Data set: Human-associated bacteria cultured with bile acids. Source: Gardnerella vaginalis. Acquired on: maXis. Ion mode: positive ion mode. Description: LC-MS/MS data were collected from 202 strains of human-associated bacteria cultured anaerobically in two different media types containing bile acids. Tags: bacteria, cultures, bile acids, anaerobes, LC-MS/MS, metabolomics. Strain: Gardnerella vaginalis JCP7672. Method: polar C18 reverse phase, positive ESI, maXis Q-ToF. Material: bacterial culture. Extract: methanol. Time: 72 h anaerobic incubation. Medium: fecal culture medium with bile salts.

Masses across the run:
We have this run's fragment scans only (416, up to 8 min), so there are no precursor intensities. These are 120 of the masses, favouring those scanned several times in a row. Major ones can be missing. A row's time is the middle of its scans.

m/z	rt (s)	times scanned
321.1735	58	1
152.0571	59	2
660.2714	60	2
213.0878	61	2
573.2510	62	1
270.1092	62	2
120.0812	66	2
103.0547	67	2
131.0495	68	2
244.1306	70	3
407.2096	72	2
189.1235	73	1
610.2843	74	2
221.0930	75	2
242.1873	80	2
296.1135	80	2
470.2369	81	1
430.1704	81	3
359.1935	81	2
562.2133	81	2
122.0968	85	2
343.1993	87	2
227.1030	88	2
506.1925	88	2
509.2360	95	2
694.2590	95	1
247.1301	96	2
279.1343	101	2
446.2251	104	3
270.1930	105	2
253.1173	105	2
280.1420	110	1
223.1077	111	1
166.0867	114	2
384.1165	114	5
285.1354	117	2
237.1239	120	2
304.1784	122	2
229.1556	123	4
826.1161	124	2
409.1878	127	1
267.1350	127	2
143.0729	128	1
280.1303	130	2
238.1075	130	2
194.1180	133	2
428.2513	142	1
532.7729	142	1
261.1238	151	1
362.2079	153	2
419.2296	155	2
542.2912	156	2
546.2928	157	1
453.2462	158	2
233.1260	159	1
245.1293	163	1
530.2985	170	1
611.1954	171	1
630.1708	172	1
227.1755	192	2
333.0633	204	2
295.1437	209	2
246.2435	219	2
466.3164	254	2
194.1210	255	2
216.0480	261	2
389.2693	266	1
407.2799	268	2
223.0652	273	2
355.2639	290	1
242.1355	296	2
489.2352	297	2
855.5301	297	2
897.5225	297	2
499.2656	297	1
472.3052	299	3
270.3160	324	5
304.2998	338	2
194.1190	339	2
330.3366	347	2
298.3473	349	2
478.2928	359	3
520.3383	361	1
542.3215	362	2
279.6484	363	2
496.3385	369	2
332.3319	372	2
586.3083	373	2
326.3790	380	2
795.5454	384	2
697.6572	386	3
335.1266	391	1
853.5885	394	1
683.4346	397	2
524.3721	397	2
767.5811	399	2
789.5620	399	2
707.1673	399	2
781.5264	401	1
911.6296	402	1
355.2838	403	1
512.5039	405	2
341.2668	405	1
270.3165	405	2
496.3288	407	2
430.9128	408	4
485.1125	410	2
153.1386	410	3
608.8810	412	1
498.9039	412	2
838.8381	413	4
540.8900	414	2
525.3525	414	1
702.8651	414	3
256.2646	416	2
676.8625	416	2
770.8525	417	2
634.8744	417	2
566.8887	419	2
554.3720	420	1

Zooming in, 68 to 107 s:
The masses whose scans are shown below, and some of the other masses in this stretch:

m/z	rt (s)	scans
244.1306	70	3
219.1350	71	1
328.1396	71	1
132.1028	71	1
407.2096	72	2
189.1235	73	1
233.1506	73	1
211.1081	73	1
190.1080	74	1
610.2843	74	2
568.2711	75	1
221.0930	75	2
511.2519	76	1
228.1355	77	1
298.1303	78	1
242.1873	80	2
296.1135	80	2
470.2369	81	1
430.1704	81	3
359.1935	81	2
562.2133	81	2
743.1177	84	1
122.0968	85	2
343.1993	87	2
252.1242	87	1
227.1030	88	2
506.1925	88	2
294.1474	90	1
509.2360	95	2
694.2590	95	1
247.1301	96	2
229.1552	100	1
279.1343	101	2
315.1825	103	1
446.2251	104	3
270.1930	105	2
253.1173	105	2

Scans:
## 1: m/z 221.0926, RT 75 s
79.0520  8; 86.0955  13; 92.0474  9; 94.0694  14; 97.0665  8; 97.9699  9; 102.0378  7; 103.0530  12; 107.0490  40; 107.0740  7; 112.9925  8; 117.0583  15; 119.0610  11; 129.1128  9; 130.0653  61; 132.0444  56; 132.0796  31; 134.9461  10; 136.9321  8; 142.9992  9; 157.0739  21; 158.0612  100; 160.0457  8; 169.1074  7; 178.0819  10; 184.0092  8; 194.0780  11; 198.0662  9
Tentative composition C11H13N2O3+. Confidence 0.89.
Possible structures for C11H12N2O3 [M+H]+ (probability): 2-hydroxy-tryptophan, NC(Cc1c(O)[nH]c2ccccc12)C(=O)O 15%; Oxindolylalanine, NC(CC1C(=O)Nc2ccccc21)C(=O)O 4%; other 81%
Assigned peaks: 158.0612 C10H8NO+ loss of CH5NO2; 132.0444 C8H6NO+ loss of C3H7NO2; 130.0653 C9H8N+ loss of C2H5NO3; 119.0610 C7H7N2+ loss of C4H6O3; 117.0583 C8H7N+•; 107.0490 C7H7O+ loss of C4H6N2O2

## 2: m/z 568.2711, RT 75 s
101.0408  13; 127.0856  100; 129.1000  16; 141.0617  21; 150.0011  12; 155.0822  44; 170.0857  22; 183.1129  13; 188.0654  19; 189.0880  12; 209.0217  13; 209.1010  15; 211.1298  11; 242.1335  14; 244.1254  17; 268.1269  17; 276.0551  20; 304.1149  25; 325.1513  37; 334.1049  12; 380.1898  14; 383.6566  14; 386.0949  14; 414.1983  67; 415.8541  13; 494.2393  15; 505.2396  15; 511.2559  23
Likely formula C24H37N7O9 ([M+H]+, ion C24H38N7O9+). Confidence 0.83. Class: Polypeptides. This scan alone may not settle the call.
Assigned peaks: 505.2396 C23H33N6O7+ loss of CH5NO2; 494.2393 C21H32N7O7+ loss of C3H6O2; 414.1983 C17H28N5O7+ loss of C7H10N2O2; 386.0949 C13H16N5O9+ loss of C11H22N2; 380.1898 C12H26N7O7+ loss of C12H12O2; 334.1049 C15H16N3O6+; 268.1269 C7H18N5O6+; 244.1254 C5H18N5O6+; 183.1129 C9H15N2O2+; 155.0822 C7H11N2O2+

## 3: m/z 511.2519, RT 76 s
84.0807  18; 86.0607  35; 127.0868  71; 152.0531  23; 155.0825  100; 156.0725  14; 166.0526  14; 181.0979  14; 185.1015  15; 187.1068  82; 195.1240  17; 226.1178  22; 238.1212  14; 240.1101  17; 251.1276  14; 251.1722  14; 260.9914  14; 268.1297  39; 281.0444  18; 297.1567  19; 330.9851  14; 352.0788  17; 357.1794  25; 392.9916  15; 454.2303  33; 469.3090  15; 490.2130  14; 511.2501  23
[M+H]+ of C22H34N6O8; a weak lead is CC(NC(=O)C1CCCN1C(=O)CNC(=O)C1CC(O)CN1C(=O)C1CCCN1C(=O)CN)C(=O)O or something close to it. Confidence 0.51. Class: Polypeptides. This scan alone may not settle the call.
Possible structures for C22H34N6O8 [M+H]+ (probability): CC(NC(=O)C1CCCN1C(=O)CNC(=O)C1CC(O)CN1C(=O)C1CCCN1C(=O)CN)C(=O)O 28%; other 72%
Assigned peaks: 511.2501 precursor; 454.2303 C20H32N5O7+ loss of C2H3NO; 352.0788 C14H14N3O8+ loss of C8H21N3; 281.0444 C16H9O5+; 268.1297 C12H18N3O4+; 251.1722 C9H23N4O4+; 251.1276 C14H19O4+; 240.1101 C9H14N5O3+; 181.0979 C9H13N2O2+; 166.0526 C11H6N2+•; 155.0825 C7H11N2O2+; 127.0868 C6H11N2O+; 86.0607 C4H8NO+; 84.0807 C5H10N+

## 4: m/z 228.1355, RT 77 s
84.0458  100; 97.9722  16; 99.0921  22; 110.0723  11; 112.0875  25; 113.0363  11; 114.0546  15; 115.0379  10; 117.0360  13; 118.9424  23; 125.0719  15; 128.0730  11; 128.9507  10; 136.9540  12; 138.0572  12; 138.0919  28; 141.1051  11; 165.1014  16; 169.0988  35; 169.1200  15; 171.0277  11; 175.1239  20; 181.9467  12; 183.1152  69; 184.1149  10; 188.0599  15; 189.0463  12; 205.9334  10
Tentative composition C10H18N3O3+. This scan alone may not settle the call.

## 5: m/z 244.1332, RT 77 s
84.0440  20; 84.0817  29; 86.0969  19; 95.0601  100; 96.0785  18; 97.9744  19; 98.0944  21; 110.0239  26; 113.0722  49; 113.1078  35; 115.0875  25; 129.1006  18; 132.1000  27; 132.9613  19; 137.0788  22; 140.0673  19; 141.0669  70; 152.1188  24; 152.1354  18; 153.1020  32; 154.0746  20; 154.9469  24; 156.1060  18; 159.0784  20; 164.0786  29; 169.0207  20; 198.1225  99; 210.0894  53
Low-mass fragments fit 113.1078 C6H13N2+, 110.0239 C5H4NO2+, 95.0601 C5H7N2+, 86.0969 C5H12N+, 84.0817 C5H10N+, 84.0440 C4H6NO+.

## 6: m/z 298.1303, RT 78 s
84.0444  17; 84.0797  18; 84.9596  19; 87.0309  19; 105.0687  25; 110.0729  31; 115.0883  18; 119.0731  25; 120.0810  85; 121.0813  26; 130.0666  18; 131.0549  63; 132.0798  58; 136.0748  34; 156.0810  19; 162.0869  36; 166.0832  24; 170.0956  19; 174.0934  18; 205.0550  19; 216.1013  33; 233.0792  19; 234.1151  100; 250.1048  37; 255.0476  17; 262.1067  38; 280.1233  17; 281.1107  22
The ion is C14H20NO6+. This scan alone may not settle the call.

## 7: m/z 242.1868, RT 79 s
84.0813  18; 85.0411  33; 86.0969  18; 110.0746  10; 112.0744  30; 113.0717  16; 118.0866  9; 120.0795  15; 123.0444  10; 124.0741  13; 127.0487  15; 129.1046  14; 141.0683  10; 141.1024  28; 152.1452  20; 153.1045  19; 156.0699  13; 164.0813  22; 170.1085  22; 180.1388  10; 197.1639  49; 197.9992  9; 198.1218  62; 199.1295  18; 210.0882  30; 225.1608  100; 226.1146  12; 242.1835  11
Tentative composition C12H24N3O2+.

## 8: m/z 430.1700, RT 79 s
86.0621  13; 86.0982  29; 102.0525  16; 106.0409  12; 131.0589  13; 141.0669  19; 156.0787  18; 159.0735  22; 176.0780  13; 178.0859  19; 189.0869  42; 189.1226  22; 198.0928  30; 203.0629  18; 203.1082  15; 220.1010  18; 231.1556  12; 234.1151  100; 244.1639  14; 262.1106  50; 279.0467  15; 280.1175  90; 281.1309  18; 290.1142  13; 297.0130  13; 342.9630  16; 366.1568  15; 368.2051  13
The ion is C19H28NO10+. This scan alone may not settle the call. Some main peaks are unassigned, so the spectrum may be mixed.

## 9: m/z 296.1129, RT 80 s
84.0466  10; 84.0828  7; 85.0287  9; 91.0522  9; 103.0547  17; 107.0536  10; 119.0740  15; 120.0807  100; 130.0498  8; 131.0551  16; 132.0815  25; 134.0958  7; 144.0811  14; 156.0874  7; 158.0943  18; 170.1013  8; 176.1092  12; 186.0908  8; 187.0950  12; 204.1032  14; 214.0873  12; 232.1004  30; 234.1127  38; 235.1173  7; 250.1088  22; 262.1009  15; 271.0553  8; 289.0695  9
Tentatively 2-[[(1R)-1-carboxy-2-phenylethyl]amino]pentanedioic acid, O=C(O)CCC(NC(Cc1ccccc1)C(=O)O)C(=O)O (C14H17NO6, [M+H]+). Confidence 0.55.
Possible structures for C14H17NO6 [M+H]+ (probability): 2-[[(1R)-1-carboxy-2-phenylethyl]amino]pentanedioic acid, O=C(O)CCC(NC(Cc1ccccc1)C(=O)O)C(=O)O 55%; other 45%
Assigned peaks: 250.1088 C13H16NO4+ loss of CH2O2; 234.1127 C13H16NO3+ loss of CH2O3; 214.0873 C13H12NO2+; 204.1032 C12H14NO2+ loss of C2H4O4; 186.0908 C12H12NO+ loss of C2H6O5; 144.0811 C10H10N+ loss of C4H8O6; 134.0958 C9H12N+ loss of C5H6O6; 132.0815 C9H10N+ loss of C5H8O6; 130.0498 C5H8NO3+ loss of C9H10O3; 120.0807 C8H10N+ loss of C6H8O6; 119.0740 C8H9N+•; 103.0547 C8H7+ loss of C6H11NO6; 85.0287 C4H5O2+

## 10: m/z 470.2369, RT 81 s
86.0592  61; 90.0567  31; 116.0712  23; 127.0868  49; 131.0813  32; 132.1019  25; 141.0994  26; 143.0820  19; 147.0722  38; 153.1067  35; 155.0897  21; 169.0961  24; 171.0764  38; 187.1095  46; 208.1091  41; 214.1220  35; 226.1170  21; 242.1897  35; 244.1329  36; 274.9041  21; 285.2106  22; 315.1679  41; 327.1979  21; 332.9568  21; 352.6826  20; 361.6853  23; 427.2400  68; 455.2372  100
Low-mass fragments fit 171.0764 C7H11N2O3+, 143.0820 C6H11N2O2+, 131.0813 C5H11N2O2+, 116.0712 C5H10NO2+.

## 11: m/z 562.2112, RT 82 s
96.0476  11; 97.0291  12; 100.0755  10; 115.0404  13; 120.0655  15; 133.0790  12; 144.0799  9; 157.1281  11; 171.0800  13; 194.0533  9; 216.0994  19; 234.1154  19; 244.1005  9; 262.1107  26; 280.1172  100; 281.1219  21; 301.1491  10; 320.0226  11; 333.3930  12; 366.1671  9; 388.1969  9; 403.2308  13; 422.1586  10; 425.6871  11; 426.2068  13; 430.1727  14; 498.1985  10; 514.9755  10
Tentative composition C24H36NO14+. This scan alone may not settle the call. Confidence 0.64.
Assigned peaks: 498.1985 C23H32NO11+ loss of CH2O2 + H2O; 430.1727 C19H28NO10+ loss of C5H8O4; 422.1586 C21H26O9+•; 388.1969 C18H30NO8+ loss of C6H6O6; 301.1491 C11H25O9+; 280.1172 C14H18NO5+; 171.0800 C12H11O+; 120.0655 C4H10NO3+; 100.0755 C5H10NO+; 97.0291 C5H5O2+

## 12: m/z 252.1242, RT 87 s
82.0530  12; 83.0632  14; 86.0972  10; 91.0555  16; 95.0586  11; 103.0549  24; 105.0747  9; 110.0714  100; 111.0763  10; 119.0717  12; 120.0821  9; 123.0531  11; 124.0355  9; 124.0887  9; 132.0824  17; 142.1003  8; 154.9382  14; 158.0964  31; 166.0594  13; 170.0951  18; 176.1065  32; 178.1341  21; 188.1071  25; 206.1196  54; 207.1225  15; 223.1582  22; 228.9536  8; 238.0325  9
The ion is C13H18NO4+. This scan alone may not settle the call.

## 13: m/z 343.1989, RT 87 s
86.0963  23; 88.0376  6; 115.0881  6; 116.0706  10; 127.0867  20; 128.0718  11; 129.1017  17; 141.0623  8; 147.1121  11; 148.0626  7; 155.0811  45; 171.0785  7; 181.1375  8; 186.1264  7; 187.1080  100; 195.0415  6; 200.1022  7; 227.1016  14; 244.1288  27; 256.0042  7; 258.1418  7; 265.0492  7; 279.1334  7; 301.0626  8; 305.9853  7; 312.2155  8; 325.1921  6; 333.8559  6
Tentative composition C15H27N4O5+. This scan alone may not settle the call. Confidence 0.56.
Assigned peaks: 279.1334 C14H19N2O4+; 244.1288 C10H18N3O4+ loss of C5H9NO; 187.1080 C8H15N2O3+ loss of C7H12N2O2; 155.0811 C7H11N2O2+ loss of C8H16N2O3; 129.1017 C6H13N2O+; 128.0718 C6H10NO2+; 127.0867 C6H11N2O+; 116.0706 C5H10NO2+; 86.0963 C5H12N+

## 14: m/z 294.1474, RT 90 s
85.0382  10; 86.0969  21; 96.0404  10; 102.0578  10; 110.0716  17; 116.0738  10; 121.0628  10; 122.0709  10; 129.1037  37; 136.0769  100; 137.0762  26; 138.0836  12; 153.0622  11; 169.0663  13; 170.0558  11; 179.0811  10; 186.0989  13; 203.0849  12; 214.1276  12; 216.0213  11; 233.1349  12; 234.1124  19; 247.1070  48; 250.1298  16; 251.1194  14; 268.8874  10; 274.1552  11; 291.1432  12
Neutral losses: C3H9NO2 to 203.0849. Low-mass fragments fit 136.0769 C8H10NO+, 122.0709 C6H8N3+, 86.0969 C5H12N+.

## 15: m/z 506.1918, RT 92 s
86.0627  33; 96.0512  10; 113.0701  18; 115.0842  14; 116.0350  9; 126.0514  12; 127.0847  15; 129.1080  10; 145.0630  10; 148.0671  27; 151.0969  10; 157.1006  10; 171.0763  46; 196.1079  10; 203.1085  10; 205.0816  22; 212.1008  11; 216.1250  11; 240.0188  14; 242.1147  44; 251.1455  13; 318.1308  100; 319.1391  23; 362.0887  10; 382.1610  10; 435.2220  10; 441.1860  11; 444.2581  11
Low-mass fragments fit 171.0763 C7H11N2O3+, 116.0350 C4H6NO3+.

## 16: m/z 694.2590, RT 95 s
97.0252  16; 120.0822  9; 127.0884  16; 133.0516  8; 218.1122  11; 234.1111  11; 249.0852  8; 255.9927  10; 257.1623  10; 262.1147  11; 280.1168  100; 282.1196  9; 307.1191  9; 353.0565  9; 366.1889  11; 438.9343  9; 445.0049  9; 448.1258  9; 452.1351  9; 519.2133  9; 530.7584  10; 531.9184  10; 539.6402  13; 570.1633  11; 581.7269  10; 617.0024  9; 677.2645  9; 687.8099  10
Tentative composition C29H44NO18+. This scan alone may not settle the call. Confidence 0.72.
Assigned peaks: 307.1191 C16H19O6+; 255.9927 C5H6NO11+

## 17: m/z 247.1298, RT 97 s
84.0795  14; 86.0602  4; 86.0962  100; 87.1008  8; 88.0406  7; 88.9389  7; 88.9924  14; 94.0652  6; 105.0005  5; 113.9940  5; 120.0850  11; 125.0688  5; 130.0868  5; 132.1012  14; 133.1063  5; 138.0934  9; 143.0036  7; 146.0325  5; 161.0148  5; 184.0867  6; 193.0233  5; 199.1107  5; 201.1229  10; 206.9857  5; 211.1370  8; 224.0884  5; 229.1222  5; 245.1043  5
Likely formula C10H18N2O5 ([M+H]+, ion C10H19N2O5+). Confidence 0.78. Class: Carboxylic acids and derivatives.
Assigned peaks: 201.1229 C9H17N2O3+ loss of CH2O2; 130.0868 C6H12NO2+ loss of C4H7NO3; 94.0652 C6H8N+ loss of C4H11NO5; 86.0962 C5H12N+ loss of C5H7NO5; 86.0602 C4H8NO+ loss of C6H11NO4

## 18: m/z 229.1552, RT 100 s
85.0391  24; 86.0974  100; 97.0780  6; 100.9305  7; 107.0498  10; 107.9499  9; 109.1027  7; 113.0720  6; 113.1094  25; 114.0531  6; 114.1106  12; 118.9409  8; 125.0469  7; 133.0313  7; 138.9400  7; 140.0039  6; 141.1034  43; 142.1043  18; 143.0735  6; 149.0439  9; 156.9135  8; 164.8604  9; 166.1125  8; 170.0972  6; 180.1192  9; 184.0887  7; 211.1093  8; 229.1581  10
Likely formula C11H20N2O3 ([M+H]+, ion C11H21N2O3+). This scan alone may not settle the call. Confidence 0.83.
Assigned peaks: 141.1034 C7H13N2O+ loss of C4H8O2; 113.0720 C5H9N2O+ loss of C6H12O2; 107.0498 C7H7O+; 86.0974 C5H12N+ loss of C6H9NO3; 85.0391 C3H5N2O+ loss of C8H16O2

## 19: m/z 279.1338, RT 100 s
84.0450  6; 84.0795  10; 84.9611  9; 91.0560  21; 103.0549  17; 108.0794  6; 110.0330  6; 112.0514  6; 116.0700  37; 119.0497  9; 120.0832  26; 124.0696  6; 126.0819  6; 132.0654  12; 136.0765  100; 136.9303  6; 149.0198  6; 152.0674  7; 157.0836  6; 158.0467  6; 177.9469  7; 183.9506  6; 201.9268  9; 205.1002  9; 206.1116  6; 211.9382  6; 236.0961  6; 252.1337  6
Likely formula C14H18N2O4 ([M+H]+, ion C14H19N2O4+). Confidence 0.80.
Possible structures for C14H18N2O4 [M+H]+ (probability): tyrosyl-proline, NC(Cc1ccc(O)cc1)C(=O)N1CCCC1C(=O)O 14%; C=CCC(NC(=O)C(N)Cc1ccc(O)cc1)C(=O)O 4%; other 82%
Assigned peaks: 136.0765 C8H10NO+ loss of C6H9NO3; 132.0654 C5H10NO3+ loss of C9H9NO; 119.0497 C8H7O+ loss of C6H12N2O3; 116.0700 C5H10NO2+ loss of C9H9NO2; 103.0549 C8H7+ loss of C6H12N2O4; 84.0450 C4H6NO+ loss of C10H13NO3

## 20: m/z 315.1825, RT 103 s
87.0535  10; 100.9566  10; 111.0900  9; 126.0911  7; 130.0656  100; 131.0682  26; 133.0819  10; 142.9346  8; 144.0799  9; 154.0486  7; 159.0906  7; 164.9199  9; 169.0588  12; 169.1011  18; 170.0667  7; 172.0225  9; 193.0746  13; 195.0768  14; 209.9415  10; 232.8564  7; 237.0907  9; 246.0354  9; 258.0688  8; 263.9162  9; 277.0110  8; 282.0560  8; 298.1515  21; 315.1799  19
Likely formula C17H22N4O2 ([M+H]+, ion C17H23N4O2+). This scan alone may not settle the call. Confidence 0.74.
Assigned peaks: 315.1799 precursor; 169.1011 C13H13+ loss of C4H10N4O2; 130.0656 C9H8N+ loss of C8H15N3O2; 126.0911 C7H12NO+ loss of C10H11N3O

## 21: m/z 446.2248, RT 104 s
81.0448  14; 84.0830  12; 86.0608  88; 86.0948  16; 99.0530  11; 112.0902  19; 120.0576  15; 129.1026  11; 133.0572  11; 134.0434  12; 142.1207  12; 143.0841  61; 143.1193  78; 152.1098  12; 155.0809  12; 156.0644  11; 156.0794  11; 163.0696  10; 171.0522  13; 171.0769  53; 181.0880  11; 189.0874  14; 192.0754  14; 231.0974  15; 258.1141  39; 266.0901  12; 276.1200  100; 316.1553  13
Likely formula C18H31N5O8 ([M+H]+, ion C18H32N5O8+). This scan alone may not settle the call. Confidence 0.93.
Possible structures for C18H31N5O8 [M+H]+ (probability): CC(C)CC(NC(=O)CN)C(=O)N1CC(O)CC1C(=O)NCC(=O)NC(CO)C(=O)O (in silico) 7%; CCC(C)C(NC(=O)CN)C(=O)N1CC(O)CC1C(=O)NCC(=O)NC(CO)C(=O)O (in silico) 3%; other 90%
Assigned peaks: 316.1553 C16H20N4O3+•; 276.1200 C10H18N3O6+ loss of C8H14N2O2; 266.0901 C12H14N2O5+•; 258.1141 C15H16NO3+; 231.0974 C9H15N2O5+; 189.0874 C7H13N2O4+; 181.0880 C13H11N+•; 171.0769 C7H11N2O3+; 171.0522 C5H7N4O3+; 156.0644 C5H8N4O2+•; 129.1026 C6H13N2O+; 120.0576 C8H8O+•; 86.0608 C4H8NO+; 81.0448 C4H5N2+

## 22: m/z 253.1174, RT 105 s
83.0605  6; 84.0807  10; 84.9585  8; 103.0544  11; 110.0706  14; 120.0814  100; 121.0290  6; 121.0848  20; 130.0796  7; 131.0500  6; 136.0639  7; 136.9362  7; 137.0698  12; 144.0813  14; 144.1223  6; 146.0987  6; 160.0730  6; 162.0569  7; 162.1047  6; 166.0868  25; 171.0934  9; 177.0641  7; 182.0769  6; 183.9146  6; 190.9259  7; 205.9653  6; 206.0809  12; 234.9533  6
Tentative composition C12H17N2O4+. Confidence 0.55.
Assigned peaks: 206.0809 C11H12NO3+ loss of CH5NO; 166.0868 C9H12NO2+ loss of C3H5NO2; 144.0813 C10H10N+ loss of C2H7NO4; 131.0500 C9H7O+ loss of C3H10N2O3; 121.0290 C7H5O2+ loss of C5H12N2O2; 120.0814 C8H10N+ loss of C4H7NO4; 103.0544 C8H7+ loss of C4H10N2O4; 84.0807 C5H10N+ loss of C7H7NO4; 83.0605 C4H7N2+ loss of C8H10O4

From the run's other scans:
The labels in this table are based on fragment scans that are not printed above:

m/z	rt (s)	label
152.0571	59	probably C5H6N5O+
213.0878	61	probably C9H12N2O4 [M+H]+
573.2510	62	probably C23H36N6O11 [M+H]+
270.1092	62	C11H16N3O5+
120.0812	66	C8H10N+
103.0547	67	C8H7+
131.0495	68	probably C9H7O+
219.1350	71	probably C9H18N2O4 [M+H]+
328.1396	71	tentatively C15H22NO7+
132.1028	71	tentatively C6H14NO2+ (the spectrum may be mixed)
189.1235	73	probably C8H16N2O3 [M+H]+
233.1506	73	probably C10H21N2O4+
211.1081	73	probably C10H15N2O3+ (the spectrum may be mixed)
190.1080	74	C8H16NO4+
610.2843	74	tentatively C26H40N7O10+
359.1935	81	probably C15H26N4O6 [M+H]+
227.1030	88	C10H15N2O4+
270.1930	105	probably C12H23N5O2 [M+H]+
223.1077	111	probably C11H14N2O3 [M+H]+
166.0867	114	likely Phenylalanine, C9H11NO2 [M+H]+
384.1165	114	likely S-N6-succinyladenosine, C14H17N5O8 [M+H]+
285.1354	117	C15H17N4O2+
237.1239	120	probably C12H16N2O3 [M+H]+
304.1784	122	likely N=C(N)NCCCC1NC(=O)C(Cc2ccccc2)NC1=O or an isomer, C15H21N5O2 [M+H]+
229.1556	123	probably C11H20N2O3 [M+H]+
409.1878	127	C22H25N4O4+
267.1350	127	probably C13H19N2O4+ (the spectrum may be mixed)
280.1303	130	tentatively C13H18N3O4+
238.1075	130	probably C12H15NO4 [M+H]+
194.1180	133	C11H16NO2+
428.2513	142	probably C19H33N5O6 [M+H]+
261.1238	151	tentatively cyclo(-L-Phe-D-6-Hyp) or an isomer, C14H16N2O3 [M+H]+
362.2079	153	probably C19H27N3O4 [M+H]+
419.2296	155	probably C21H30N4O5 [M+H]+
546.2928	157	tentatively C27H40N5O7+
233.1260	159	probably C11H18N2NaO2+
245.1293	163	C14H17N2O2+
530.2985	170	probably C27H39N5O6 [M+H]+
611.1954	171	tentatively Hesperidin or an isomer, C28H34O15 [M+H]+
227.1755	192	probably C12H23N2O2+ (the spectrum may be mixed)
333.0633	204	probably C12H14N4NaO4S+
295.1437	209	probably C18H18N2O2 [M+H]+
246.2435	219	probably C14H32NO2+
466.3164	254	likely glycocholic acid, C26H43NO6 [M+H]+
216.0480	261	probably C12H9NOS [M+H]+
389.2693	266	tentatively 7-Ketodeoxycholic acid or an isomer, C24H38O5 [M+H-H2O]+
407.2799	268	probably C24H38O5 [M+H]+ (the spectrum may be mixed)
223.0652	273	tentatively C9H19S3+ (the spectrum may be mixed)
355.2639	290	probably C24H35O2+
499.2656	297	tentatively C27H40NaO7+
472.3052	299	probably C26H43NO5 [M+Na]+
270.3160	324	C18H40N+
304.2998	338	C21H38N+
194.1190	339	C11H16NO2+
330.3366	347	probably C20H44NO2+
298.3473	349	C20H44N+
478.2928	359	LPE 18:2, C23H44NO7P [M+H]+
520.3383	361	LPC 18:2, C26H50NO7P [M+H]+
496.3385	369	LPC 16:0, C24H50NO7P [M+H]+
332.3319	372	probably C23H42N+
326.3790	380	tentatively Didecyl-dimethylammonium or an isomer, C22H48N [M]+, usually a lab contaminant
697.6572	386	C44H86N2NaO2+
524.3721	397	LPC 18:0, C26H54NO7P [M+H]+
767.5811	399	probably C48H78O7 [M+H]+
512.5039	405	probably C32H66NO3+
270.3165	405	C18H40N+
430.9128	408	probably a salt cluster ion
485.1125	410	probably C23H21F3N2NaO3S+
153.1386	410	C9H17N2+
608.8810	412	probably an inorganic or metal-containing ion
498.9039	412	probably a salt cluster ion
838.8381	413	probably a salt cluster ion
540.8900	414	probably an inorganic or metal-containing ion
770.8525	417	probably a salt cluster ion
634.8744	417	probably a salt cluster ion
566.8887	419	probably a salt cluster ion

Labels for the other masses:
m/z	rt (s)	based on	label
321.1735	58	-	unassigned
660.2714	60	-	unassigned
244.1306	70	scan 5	unassigned
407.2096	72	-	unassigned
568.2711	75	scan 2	probably C24H37N7O9 [M+H]+
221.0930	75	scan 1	tentatively C11H13N2O3+
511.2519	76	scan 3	tentatively CC(NC(=O)C1CCCN1C(=O)CNC(=O)C1CC(O)CN1C(=O)C1CCCN1C(=O)CN)C(=O)O or an isomer, C22H34N6O8 [M+H]+
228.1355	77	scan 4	tentatively C10H18N3O3+
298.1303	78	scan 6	probably C14H20NO6+
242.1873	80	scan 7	tentatively C12H24N3O2+
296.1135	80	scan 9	tentatively 2-[[(1R)-1-carboxy-2-phenylethyl]amino]pentanedioic acid, C14H17NO6 [M+H]+
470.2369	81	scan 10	unassigned
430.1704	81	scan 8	probably C19H28NO10+ (the spectrum may be mixed)
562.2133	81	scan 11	tentatively C24H36NO14+
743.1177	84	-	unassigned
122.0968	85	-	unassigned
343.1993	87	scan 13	tentatively C15H27N4O5+
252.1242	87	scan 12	probably C13H18NO4+
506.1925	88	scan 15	unassigned
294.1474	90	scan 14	unassigned
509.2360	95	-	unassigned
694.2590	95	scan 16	tentatively C29H44NO18+
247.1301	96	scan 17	probably C10H18N2O5 [M+H]+
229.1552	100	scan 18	probably C11H20N2O3 [M+H]+
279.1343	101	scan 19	probably C14H18N2O4 [M+H]+
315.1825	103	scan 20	probably C17H22N4O2 [M+H]+
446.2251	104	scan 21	probably C18H31N5O8 [M+H]+
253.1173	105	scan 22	tentatively C12H17N2O4+
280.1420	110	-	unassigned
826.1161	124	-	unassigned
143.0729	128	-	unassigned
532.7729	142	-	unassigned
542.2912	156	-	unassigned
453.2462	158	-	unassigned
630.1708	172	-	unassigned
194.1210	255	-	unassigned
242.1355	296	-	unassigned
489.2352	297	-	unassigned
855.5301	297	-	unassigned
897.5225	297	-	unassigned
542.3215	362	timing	probably [M+Na]+ of the molecule that gives 520.3383 (LPC 18:2)
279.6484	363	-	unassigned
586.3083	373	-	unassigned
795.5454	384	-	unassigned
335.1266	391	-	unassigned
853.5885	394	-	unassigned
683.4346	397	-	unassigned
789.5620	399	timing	probably [M+Na]+ of the molecule that gives 767.5811 (C48H78O7)
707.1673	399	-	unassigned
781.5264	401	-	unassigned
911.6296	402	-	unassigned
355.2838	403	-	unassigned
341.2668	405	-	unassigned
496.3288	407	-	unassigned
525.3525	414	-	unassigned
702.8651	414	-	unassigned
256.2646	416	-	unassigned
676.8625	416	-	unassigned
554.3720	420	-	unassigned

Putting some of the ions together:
- At 361 s, 2 masses probably come from one molecule, LPC 18:2 (C26H50NO7P): 520.3383 [M+H]+ and 542.3215 [M+Na]+.
- At 399 s, 2 masses probably come from one molecule, C48H78O7: 767.5811 [M+H]+ and 789.5620 [M+Na]+.